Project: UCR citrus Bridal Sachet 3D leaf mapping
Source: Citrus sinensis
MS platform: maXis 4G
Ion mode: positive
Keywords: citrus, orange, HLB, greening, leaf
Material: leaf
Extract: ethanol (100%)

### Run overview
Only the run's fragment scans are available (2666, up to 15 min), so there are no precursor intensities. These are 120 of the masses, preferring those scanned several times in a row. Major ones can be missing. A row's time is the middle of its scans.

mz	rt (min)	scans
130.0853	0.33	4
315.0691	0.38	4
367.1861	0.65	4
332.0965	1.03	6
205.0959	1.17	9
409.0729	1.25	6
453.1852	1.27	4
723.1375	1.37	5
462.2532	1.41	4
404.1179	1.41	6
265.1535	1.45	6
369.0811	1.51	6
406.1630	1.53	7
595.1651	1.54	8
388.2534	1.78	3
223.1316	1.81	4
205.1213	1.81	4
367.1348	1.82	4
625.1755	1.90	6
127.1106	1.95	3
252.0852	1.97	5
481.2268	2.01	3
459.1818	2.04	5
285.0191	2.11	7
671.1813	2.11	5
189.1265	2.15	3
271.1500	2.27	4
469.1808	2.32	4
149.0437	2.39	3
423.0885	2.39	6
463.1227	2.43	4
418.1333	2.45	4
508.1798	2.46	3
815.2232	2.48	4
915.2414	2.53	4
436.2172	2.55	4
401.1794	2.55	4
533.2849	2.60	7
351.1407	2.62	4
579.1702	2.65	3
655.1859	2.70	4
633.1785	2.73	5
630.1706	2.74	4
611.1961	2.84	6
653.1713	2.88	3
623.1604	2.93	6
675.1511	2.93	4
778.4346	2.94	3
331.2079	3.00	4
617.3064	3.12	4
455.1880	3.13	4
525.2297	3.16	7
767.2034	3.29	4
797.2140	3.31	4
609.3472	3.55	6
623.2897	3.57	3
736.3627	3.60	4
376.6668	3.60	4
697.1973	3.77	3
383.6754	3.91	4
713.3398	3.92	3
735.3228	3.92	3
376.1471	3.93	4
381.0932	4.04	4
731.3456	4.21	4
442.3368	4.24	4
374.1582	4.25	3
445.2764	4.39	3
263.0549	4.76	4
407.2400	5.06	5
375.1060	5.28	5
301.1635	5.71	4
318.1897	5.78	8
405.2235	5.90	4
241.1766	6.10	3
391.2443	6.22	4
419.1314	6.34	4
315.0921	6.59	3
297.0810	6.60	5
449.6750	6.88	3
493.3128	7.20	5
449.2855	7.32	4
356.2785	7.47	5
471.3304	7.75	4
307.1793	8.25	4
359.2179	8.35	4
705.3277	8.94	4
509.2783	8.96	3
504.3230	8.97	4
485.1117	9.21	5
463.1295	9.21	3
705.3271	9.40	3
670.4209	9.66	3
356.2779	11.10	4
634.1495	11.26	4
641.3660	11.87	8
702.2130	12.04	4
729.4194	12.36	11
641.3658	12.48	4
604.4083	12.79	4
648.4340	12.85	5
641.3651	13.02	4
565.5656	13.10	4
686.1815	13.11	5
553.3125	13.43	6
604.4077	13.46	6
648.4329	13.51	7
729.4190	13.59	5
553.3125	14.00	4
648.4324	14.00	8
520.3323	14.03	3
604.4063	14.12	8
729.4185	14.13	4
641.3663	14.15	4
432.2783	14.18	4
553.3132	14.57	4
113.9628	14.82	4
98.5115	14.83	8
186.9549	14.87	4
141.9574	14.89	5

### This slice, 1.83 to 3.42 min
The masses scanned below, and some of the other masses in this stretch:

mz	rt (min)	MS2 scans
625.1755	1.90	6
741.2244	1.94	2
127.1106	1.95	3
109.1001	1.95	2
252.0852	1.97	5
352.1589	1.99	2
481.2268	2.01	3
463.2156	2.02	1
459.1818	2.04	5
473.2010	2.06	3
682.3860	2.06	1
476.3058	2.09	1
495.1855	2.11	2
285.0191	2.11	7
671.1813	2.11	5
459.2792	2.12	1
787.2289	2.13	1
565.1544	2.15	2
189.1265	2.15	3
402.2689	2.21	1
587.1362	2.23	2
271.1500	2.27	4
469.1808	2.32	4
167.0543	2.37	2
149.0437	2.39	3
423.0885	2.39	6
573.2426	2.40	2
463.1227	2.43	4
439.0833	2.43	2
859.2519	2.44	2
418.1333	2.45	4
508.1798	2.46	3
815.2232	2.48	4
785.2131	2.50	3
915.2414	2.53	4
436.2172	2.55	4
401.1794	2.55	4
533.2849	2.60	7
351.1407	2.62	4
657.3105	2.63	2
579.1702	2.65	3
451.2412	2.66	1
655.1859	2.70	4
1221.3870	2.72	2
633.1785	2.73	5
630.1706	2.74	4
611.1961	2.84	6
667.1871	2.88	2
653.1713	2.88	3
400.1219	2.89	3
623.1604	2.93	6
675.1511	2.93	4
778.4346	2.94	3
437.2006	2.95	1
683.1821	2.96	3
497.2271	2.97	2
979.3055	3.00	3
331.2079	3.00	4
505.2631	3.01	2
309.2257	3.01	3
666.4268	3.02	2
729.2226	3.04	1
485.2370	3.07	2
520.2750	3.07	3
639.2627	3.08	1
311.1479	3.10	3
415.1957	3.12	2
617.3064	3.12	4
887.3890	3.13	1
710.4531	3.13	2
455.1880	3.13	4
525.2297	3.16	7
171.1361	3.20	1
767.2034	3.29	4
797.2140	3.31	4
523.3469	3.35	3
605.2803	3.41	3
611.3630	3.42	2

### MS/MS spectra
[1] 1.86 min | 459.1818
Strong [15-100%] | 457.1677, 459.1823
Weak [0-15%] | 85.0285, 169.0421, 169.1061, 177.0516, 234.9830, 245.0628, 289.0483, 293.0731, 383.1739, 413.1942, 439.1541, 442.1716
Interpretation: By mass alone: 85.0285 C4H5O2+.

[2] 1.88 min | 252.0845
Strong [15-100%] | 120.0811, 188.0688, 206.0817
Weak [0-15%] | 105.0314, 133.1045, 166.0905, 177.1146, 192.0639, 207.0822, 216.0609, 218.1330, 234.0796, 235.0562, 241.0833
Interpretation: Ion C12H14NO5+, likely [M+H]+ of C12H13NO5; structure open. This scan alone may not settle the call. (p = 0.80).
Peak assignments:
  105.0314: C7H5O+
  120.0811: C8H10N+
  188.0688: C11H10NO2+ (CH2O2 + H2O lost)
  192.0639: C10H10NO3+ (C2H4O2 lost)
  206.0817: C11H12NO3+ (CH2O2 lost)
Chance of each structure for C12H13NO5 [M+H]+:
  n-carboxyacetyl-d-phenylalanine, O=C(O)CC(=O)NC(Cc1ccccc1)C(=O)O 12%
  none of these 88%

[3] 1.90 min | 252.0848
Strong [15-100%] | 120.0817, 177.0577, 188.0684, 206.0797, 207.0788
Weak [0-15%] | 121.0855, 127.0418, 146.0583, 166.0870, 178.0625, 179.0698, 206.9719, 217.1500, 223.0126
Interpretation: Likely n-carboxyacetyl-d-phenylalanine, O=C(O)CC(=O)NC(Cc1ccccc1)C(=O)O (C12H13NO5, [M+H]+). (p = 0.71). Class: Carboxylic acids and derivatives.
Peak assignments:
  120.0817: C8H10N+ phenylalanine immonium
  146.0583: C9H8NO+
  166.0870: C9H12NO2+ (piece *NC(Cc1ccccc1)C(=O)O)
  179.0698: C10H11O3+ (C2H3NO2 lost)
  188.0684: C11H10NO2+ (CH2O2 + H2O lost)
  206.0797: C11H12NO3+ (CH2O2 lost)
Chance of each structure for C12H13NO5 [M+H]+:
  n-carboxyacetyl-d-phenylalanine, O=C(O)CC(=O)NC(Cc1ccccc1)C(=O)O 71%
  none of these 29%

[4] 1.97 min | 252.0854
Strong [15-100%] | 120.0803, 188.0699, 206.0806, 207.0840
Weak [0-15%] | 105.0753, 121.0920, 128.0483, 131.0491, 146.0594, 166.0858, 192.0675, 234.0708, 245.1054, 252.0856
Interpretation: Likely n-carboxyacetyl-d-phenylalanine, O=C(O)CC(=O)NC(Cc1ccccc1)C(=O)O (C12H13NO5, [M+H]+). (p = 0.72).
Peak assignments:
  120.0803: C8H10N+ phenylalanine immonium
  128.0483: C9H6N+
  146.0594: C9H8NO+
  166.0858: C9H12NO2+ (piece *NC(Cc1ccccc1)C(=O)O)
  188.0699: C11H10NO2+ (CH2O2 + H2O lost)
  206.0806: C11H12NO3+ (CH2O2 lost)
  252.0856: precursor
Chance of each structure for C12H13NO5 [M+H]+:
  n-carboxyacetyl-d-phenylalanine, O=C(O)CC(=O)NC(Cc1ccccc1)C(=O)O 72%
  none of these 28%

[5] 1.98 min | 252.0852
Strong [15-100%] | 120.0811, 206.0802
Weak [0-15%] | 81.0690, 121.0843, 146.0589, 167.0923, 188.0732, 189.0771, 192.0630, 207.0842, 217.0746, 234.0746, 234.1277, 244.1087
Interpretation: Likely n-carboxyacetyl-d-phenylalanine, O=C(O)CC(=O)NC(Cc1ccccc1)C(=O)O (C12H13NO5, [M+H]+). (p = 0.72).
Peak assignments:
  120.0811: C8H10N+ phenylalanine immonium
  146.0589: C9H8NO+
  206.0802: C11H12NO3+ (CH2O2 lost)
Chance of each structure for C12H13NO5 [M+H]+:
  n-carboxyacetyl-d-phenylalanine, O=C(O)CC(=O)NC(Cc1ccccc1)C(=O)O 72%
  none of these 28%

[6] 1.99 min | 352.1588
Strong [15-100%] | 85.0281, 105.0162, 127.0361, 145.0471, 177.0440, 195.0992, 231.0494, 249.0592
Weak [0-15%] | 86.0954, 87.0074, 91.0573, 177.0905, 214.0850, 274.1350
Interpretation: The ion is C14H26NO9+. This scan alone may not settle the call. Some main peaks are unassigned, so the spectrum may be mixed.

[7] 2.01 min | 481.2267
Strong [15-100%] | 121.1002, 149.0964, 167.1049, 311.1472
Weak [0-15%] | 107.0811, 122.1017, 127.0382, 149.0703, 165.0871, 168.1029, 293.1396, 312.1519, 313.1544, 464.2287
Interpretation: The ion is C21H37O12+. (p = 0.94).
Peak assignments:
  121.1002: C9H13+
  127.0382: C6H7O3+
  149.0964: C10H13O+
  167.1049: C10H15O2+

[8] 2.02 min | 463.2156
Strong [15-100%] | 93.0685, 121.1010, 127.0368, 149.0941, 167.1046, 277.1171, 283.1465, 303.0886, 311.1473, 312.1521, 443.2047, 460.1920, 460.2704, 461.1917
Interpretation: Tentative composition C21H35O11+. This scan alone may not settle the call. (p = 0.77).
Peak assignments:
  93.0685: C7H9+
  121.1010: C9H13+
  127.0368: C6H7O3+
  149.0941: C10H13O+
  167.1046: C10H15O2+
  303.0886: C9H19O11+
  311.1473: C16H23O6+

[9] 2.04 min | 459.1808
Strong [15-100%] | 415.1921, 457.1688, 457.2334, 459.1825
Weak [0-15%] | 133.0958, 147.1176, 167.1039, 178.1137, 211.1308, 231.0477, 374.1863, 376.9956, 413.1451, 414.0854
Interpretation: Losses from the precursor: CO2 to 415.1921.

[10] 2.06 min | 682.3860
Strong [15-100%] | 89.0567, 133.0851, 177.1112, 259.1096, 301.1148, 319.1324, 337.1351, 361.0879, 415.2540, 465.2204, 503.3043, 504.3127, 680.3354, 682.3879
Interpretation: Tentative composition C28H60NO17+. This scan alone may not settle the call. (p = 0.85).
Peak assignments:
  133.0851: C6H13O3+
  177.1112: C8H17O4+
  259.1096: C19H15O+
  319.1324: C21H19O3+
  415.2540: C18H39O10+
  465.2204: C17H37O14+
  503.3043: C22H47O12+
  504.3127: C25H46NO9+
  682.3879: precursor

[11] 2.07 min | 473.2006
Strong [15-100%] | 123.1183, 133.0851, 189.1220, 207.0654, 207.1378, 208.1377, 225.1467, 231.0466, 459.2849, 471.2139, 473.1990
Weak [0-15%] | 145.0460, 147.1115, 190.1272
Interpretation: Tentative composition C22H33O11+. (p = 0.82).
Peak assignments:
  133.0851: C6H13O3+
  207.0654: C11H11O4+
  207.1378: C13H19O2+
  225.1467: C13H21O3+
  231.0466: C9H11O7+
  473.1990: precursor

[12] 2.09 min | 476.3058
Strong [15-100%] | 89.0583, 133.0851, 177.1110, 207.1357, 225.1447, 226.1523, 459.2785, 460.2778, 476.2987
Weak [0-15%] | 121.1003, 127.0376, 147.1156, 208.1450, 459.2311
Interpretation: Tentative composition C20H46NO11+. (p = 0.65).
Peak assignments:
  89.0583: C4H9O2+
  121.1003: C9H13+
  127.0376: C6H7O3+
  133.0851: C6H13O3+
  147.1156: C11H15+
  177.1110: C8H17O4+
  207.1357: C13H19O2+
  459.2785: C20H43O11+ (NH3 lost)
  460.2778: C19H42NO11+ (CH4 lost)

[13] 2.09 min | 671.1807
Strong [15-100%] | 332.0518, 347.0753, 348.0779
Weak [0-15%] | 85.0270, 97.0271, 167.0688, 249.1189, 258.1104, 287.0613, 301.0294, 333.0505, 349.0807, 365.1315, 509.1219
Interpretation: Ion C29H35O18+, likely [M+H]+ of C29H34O18; structure open. (p = 0.94). Class: Flavonoids.
Peak assignments:
  347.0753: C17H15O8+
  509.1219: C23H25O13+
Chance of each structure for C29H34O18 [M+H]+:
  COc1cc(-c2oc3cc(O)c(OC)c(O)c3c(=O)c2OC2OC(COC3OC(CO)C(O)C(O)C3O)C(O)C(O)C2O)ccc1O 8%
  Limocitrin 3-O-sophoroside, COc1cc(-c2oc3c(OC)c(O)cc(O)c3c(=O)c2OC2OC(CO)C(O)C(O)C2OC2OC(CO)C(O)C(O)C2O)ccc1O 3%
  COc1cc(-c2oc3c(OC)c(O)cc(O)c3c(=O)c2OC2OC(COC3OC(CO)C(O)C(O)C3O)C(O)C(O)C2O)ccc1O (in silico) 3%
  none of these 86%

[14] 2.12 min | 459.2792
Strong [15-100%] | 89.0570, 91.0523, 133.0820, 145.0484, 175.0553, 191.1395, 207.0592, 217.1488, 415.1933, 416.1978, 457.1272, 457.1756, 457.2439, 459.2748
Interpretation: The ion is C20H43O11+. This scan alone may not settle the call.

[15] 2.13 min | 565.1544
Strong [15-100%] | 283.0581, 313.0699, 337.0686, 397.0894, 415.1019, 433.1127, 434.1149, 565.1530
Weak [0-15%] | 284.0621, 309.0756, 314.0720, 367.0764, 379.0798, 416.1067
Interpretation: Ion C26H29O14+, likely [M+H]+ of C26H28O14; structure open. (p = 1.00).
Peak assignments:
  283.0581: C16H11O5+
  309.0756: C18H13O5+
  313.0699: C17H13O6+
  337.0686: C19H13O6+
  367.0764: C20H15O7+
  397.0894: C21H17O8+
  415.1019: C21H19O9+
  433.1127: C21H21O10+
  565.1530: precursor
Chance of each structure for C26H28O14 [M+H]+:
  Isovitexin 2''-O-arabinoside, O=c1cc(-c2ccc(O)cc2)oc2cc(O)c(C3OC(CO)C(O)C(O)C3OC3OCC(O)C(O)C3O)c(O)c12 10%
  O=c1cc(-c2ccc(O)cc2)oc2c(C3OC(CO)C(O)C(O)C3OC3OCC(O)C(O)C3O)c(O)cc(O)c12 6%
  O=c1cc(-c2ccc(O)cc2)oc2c(C3OC(CO)C(O)C(O)C3OC3OC(CO)C(O)C3O)c(O)cc(O)c12 4%
  none of these 80%

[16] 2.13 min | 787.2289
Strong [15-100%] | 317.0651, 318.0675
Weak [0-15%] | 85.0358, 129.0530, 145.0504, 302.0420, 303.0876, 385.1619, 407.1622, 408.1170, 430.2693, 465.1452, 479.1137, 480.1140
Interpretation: Ion C34H43O21+, likely [M+H]+ of C34H42O21; structure open. (p = 0.99).
Peak assignments:
  129.0530: C6H9O3+
  145.0504: C6H9O4+
  303.0876: C16H15O6+
  317.0651: C16H13O7+
  465.1452: C15H29O16+
  479.1137: C22H23O12+
Chance of each structure for C34H42O21 [M+H]+:
  COc1cc(-c2oc3cc(O)cc(O)c3c(=O)c2OC2OC(COC3OC(C)C(O)C(O)C3O)C(O)C(O)C2OC2OC(CO)C(O)C(O)C2O)ccc1O 8%
  COc1cc(-c2oc3cc(O)cc(O)c3c(=O)c2OC2OC(CO)C(O)C(O)C2OC2OC(C)C(O)C(O)C2OC2OC(CO)C(O)C(O)C2O)ccc1O 4%
  none of these 88%

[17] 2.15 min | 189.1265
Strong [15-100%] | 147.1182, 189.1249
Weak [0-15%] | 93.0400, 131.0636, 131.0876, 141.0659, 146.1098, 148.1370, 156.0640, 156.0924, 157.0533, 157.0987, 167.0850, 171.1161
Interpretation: The ion is C13H17O+. This scan alone may not settle the call.

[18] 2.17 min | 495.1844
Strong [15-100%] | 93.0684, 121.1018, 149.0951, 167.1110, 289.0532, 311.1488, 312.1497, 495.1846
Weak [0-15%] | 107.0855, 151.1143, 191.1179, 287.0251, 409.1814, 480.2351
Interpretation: Tentative composition C24H31O11+. (p = 0.67).
Peak assignments:
  93.0684: C7H9+
  107.0855: C8H11+
  121.1018: C9H13+
  149.0951: C10H13O+
  289.0532: C11H13O9+
  311.1488: C16H23O6+
  409.1814: C21H29O8+ (C3H2O3 lost)
  495.1846: precursor

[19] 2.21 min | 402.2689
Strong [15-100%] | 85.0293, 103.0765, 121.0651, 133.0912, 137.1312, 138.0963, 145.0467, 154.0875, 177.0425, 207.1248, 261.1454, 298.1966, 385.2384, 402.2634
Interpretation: The ion is C17H40NO9+. This scan alone may not settle the call.

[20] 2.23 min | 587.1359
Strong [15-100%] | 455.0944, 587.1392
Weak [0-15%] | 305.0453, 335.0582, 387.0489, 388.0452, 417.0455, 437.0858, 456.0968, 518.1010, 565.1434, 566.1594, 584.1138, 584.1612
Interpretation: Tentative composition C26H28NaO14+. (p = 0.83).
Peak assignments:
  387.0489: C13H16NaO12+
  587.1392: precursor

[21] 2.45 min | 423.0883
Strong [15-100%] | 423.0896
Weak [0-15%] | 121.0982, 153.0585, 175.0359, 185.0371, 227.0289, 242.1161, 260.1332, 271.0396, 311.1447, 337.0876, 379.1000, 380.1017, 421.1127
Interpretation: Ion C17H20NaO11+, likely [M+Na]+ of C17H20O11; structure open. (p = 0.95).
Peak assignments:
  175.0359: C8H8NaO3+
  227.0289: C11H8NaO4+
  271.0396: C9H12NaO8+
  337.0876: C14H18NaO8+ (C3H2O3 lost)
  379.1000: C16H20NaO9+ (CO2 lost)
  423.0896: precursor

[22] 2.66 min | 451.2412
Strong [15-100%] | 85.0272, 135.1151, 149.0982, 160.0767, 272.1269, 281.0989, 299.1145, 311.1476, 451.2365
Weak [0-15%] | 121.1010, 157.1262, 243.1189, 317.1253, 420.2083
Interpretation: By mass alone: 121.1010 C9H13+. Ranked ion formulas (unconfirmed): C23H35N2O7+ 0.16.

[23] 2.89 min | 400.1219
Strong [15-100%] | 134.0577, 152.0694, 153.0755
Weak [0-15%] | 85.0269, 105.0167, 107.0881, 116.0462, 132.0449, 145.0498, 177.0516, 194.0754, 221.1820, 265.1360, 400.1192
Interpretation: Ion C17H22NO10+, likely [M+H]+ of C17H21NO10; structure open. (p = 0.92).
Peak assignments:
  145.0498: C6H9O4+
  152.0694: C8H10NO2+
  400.1192: precursor
Chance of each structure for C17H21NO10 [M+H]+:
  CNc1ccccc1C(=O)OC1OC(COC(=O)CC(=O)O)C(O)C(O)C1O (in silico) 14%
  none of these 86%

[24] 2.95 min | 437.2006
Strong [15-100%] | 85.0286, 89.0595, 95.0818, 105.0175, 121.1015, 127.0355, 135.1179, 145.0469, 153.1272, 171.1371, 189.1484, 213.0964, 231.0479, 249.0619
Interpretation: Tentative composition C19H33O11+. (p = 0.57).
Peak assignments:
  85.0286: C4H5O2+
  89.0595: C4H9O2+
  105.0175: C3H5O4+
  121.1015: C9H13+
  135.1179: C10H15+
  153.1272: C10H17O+
  171.1371: C10H19O2+
  189.1484: C10H21O3+
  213.0964: C7H17O7+
  231.0479: C9H11O7+
  249.0619: C9H13O8+

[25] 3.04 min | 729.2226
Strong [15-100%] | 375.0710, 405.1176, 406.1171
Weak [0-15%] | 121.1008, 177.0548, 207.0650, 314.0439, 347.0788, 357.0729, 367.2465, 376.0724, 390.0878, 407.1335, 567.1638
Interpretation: Ion C32H41O19+, likely [M+H]+ of C32H40O19; structure open. (p = 0.92).
Peak assignments:
  121.1008: C9H13+
  177.0548: C10H9O3+
  207.0650: C11H11O4+
  347.0788: C10H19O13+
  357.0729: C22H13O5+
  367.2465: C21H35O5+
  375.0710: C18H15O9+
  405.1176: C20H21O9+
  567.1638: C26H31O14+

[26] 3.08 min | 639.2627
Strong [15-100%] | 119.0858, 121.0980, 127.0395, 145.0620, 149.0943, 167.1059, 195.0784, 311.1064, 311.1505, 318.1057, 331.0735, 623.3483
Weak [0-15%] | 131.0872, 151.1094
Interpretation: Formula only (level 4): C35H37F3N2O6, [M+H]+.
Peak assignments:
  121.0980: C4H13N2O2+
  131.0872: C7H12FO+
  145.0620: C5H9N2O3+
  149.0943: C10H13O+
  151.1094: C10H15O+

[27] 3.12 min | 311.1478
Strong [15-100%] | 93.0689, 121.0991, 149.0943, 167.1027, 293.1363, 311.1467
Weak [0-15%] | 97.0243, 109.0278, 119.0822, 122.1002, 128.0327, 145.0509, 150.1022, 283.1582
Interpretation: The ion is C16H23O6+. May be an in-source fragment. (p = 1.00).
Peak assignments:
  93.0689: C7H9+
  109.0278: C6H5O2+
  121.0991: C9H13+
  149.0943: C10H13O+
  293.1363: C16H21O5+ (H2O lost)
  311.1467: precursor

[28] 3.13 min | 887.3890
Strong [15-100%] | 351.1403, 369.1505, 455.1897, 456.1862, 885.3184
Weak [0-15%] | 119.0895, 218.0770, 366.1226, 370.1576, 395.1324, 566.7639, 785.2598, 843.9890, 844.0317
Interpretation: Ion C40H64NaO20+, likely [2M+Na]+ of C20H32O10; structure open. Another ion of the same compound would help confirm this. (p = 0.91)

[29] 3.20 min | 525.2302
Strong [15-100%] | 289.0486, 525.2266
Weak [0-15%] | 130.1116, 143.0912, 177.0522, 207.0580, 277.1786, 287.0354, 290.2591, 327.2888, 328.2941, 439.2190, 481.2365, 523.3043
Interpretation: Tentative composition C24H38NaO11+. This scan alone may not settle the call.

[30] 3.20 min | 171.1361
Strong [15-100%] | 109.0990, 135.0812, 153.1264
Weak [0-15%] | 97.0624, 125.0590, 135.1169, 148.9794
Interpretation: Ion C10H19O2+, likely [M+H]+ of C10H18O2; structure open. (p = 0.92).
Peak assignments:
  109.0990: C8H13+ (C2H6O2 lost)
  135.1169: C10H15+ (2 H2O lost)
  153.1264: C10H17O+ (H2O lost)
Chance of each structure for C10H18O2 [M+H]+:
  delta-Decalactone, CCCCCC1CCCC(=O)O1 21%
  Citronellic acid, CC(C)=CCCC(C)CC(=O)O 9%
  none of these 70%

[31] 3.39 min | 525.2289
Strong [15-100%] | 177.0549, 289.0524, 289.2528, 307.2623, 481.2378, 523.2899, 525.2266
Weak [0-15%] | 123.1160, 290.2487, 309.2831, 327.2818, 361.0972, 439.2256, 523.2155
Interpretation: Tentative composition C24H38NaO11+. This scan alone may not settle the call. (p = 0.81).
Peak assignments:
  123.1160: C9H15+
  177.0549: C10H9O3+
  289.2528: C20H33O+
  439.2256: C21H36NaO8+ (C3H2O3 lost)
  481.2378: C23H38NaO9+ (CO2 lost)
  525.2266: precursor

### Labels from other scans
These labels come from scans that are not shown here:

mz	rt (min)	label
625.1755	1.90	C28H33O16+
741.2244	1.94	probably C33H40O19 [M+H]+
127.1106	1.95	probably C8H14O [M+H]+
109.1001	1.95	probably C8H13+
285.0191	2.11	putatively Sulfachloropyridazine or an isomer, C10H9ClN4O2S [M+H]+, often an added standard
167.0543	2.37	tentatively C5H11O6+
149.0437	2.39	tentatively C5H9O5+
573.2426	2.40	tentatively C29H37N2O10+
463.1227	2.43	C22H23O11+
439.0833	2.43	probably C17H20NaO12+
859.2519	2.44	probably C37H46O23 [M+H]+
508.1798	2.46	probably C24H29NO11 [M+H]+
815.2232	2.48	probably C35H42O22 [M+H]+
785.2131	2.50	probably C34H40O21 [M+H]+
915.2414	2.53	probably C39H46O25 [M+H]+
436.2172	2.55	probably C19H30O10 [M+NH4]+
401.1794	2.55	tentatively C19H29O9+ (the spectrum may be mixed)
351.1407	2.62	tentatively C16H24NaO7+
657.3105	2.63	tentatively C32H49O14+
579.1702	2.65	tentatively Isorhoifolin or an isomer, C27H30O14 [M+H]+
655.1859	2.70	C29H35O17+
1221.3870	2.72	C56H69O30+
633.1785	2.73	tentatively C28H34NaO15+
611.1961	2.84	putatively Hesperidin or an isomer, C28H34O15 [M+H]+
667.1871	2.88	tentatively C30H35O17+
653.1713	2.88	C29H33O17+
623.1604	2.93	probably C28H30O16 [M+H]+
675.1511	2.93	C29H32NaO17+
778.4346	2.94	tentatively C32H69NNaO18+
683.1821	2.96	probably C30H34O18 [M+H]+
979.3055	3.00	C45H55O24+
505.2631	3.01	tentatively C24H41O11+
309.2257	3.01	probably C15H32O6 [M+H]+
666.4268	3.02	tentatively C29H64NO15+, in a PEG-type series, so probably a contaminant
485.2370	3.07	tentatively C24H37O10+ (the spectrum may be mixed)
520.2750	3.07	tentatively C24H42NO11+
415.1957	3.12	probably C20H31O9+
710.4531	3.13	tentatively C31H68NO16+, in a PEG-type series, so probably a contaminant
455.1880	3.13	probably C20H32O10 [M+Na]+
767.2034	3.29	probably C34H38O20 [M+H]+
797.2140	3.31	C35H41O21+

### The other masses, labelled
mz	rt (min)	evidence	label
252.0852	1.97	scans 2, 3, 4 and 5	likely n-carboxyacetyl-d-phenylalanine, C12H13NO5 [M+H]+
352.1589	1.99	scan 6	probably C14H26NO9+ (the spectrum may be mixed)
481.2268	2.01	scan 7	C21H37O12+
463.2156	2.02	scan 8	tentatively C21H35O11+
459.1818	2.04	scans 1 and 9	unlabelled
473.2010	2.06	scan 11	tentatively C22H33O11+
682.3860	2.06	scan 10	tentatively C28H60NO17+
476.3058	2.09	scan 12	tentatively C20H46NO11+, in a PEG-type series, so probably a contaminant
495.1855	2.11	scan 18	tentatively C24H31O11+
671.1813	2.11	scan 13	probably C29H34O18 [M+H]+
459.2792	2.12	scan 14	probably C20H43O11+
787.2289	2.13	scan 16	probably C34H42O21 [M+H]+
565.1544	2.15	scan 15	probably C26H28O14 [M+H]+
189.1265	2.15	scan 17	probably C13H17O+
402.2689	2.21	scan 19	probably C17H40NO9+, in a PEG-type series, so probably a contaminant
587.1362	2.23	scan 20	tentatively C26H28NaO14+
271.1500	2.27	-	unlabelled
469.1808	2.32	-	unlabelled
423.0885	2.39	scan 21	probably C17H20O11 [M+Na]+
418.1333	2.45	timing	probably [M+NH4]+ of the molecule that gives 423.0885 (C17H20O11)
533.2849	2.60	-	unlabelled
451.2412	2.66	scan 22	unlabelled
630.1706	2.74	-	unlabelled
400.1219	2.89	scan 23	probably C17H21NO10 [M+H]+
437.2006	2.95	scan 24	tentatively C19H33O11+
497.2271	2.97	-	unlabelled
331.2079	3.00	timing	probably [M+Na]+ of the molecule that gives 309.2257 (C15H32O6)
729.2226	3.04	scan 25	probably C32H40O19 [M+H]+
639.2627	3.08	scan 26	probably C35H37F3N2O6 [M+H]+
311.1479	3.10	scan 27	C16H23O6+
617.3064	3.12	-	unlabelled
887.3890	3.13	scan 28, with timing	probably [2M+Na]+ of the molecule that gives 455.1880 (C20H32O10)
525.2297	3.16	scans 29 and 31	tentatively C24H38NaO11+
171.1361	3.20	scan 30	probably C10H18O2 [M+H]+
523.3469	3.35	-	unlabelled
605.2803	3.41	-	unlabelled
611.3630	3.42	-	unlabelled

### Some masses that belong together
- At 2.39 min, 2 masses probably come from one molecule, C17H20O11: 423.0885 [M+Na]+ and 418.1333 [M+NH4]+.
- At 3.01 min, 2 masses probably come from one molecule, C15H32O6: 309.2257 [M+H]+ and 331.2079 [M+Na]+.
- At 3.13 min, 2 masses probably come from one molecule, C20H32O10: 455.1880 [M+Na]+ and 887.3890 [2M+Na]+.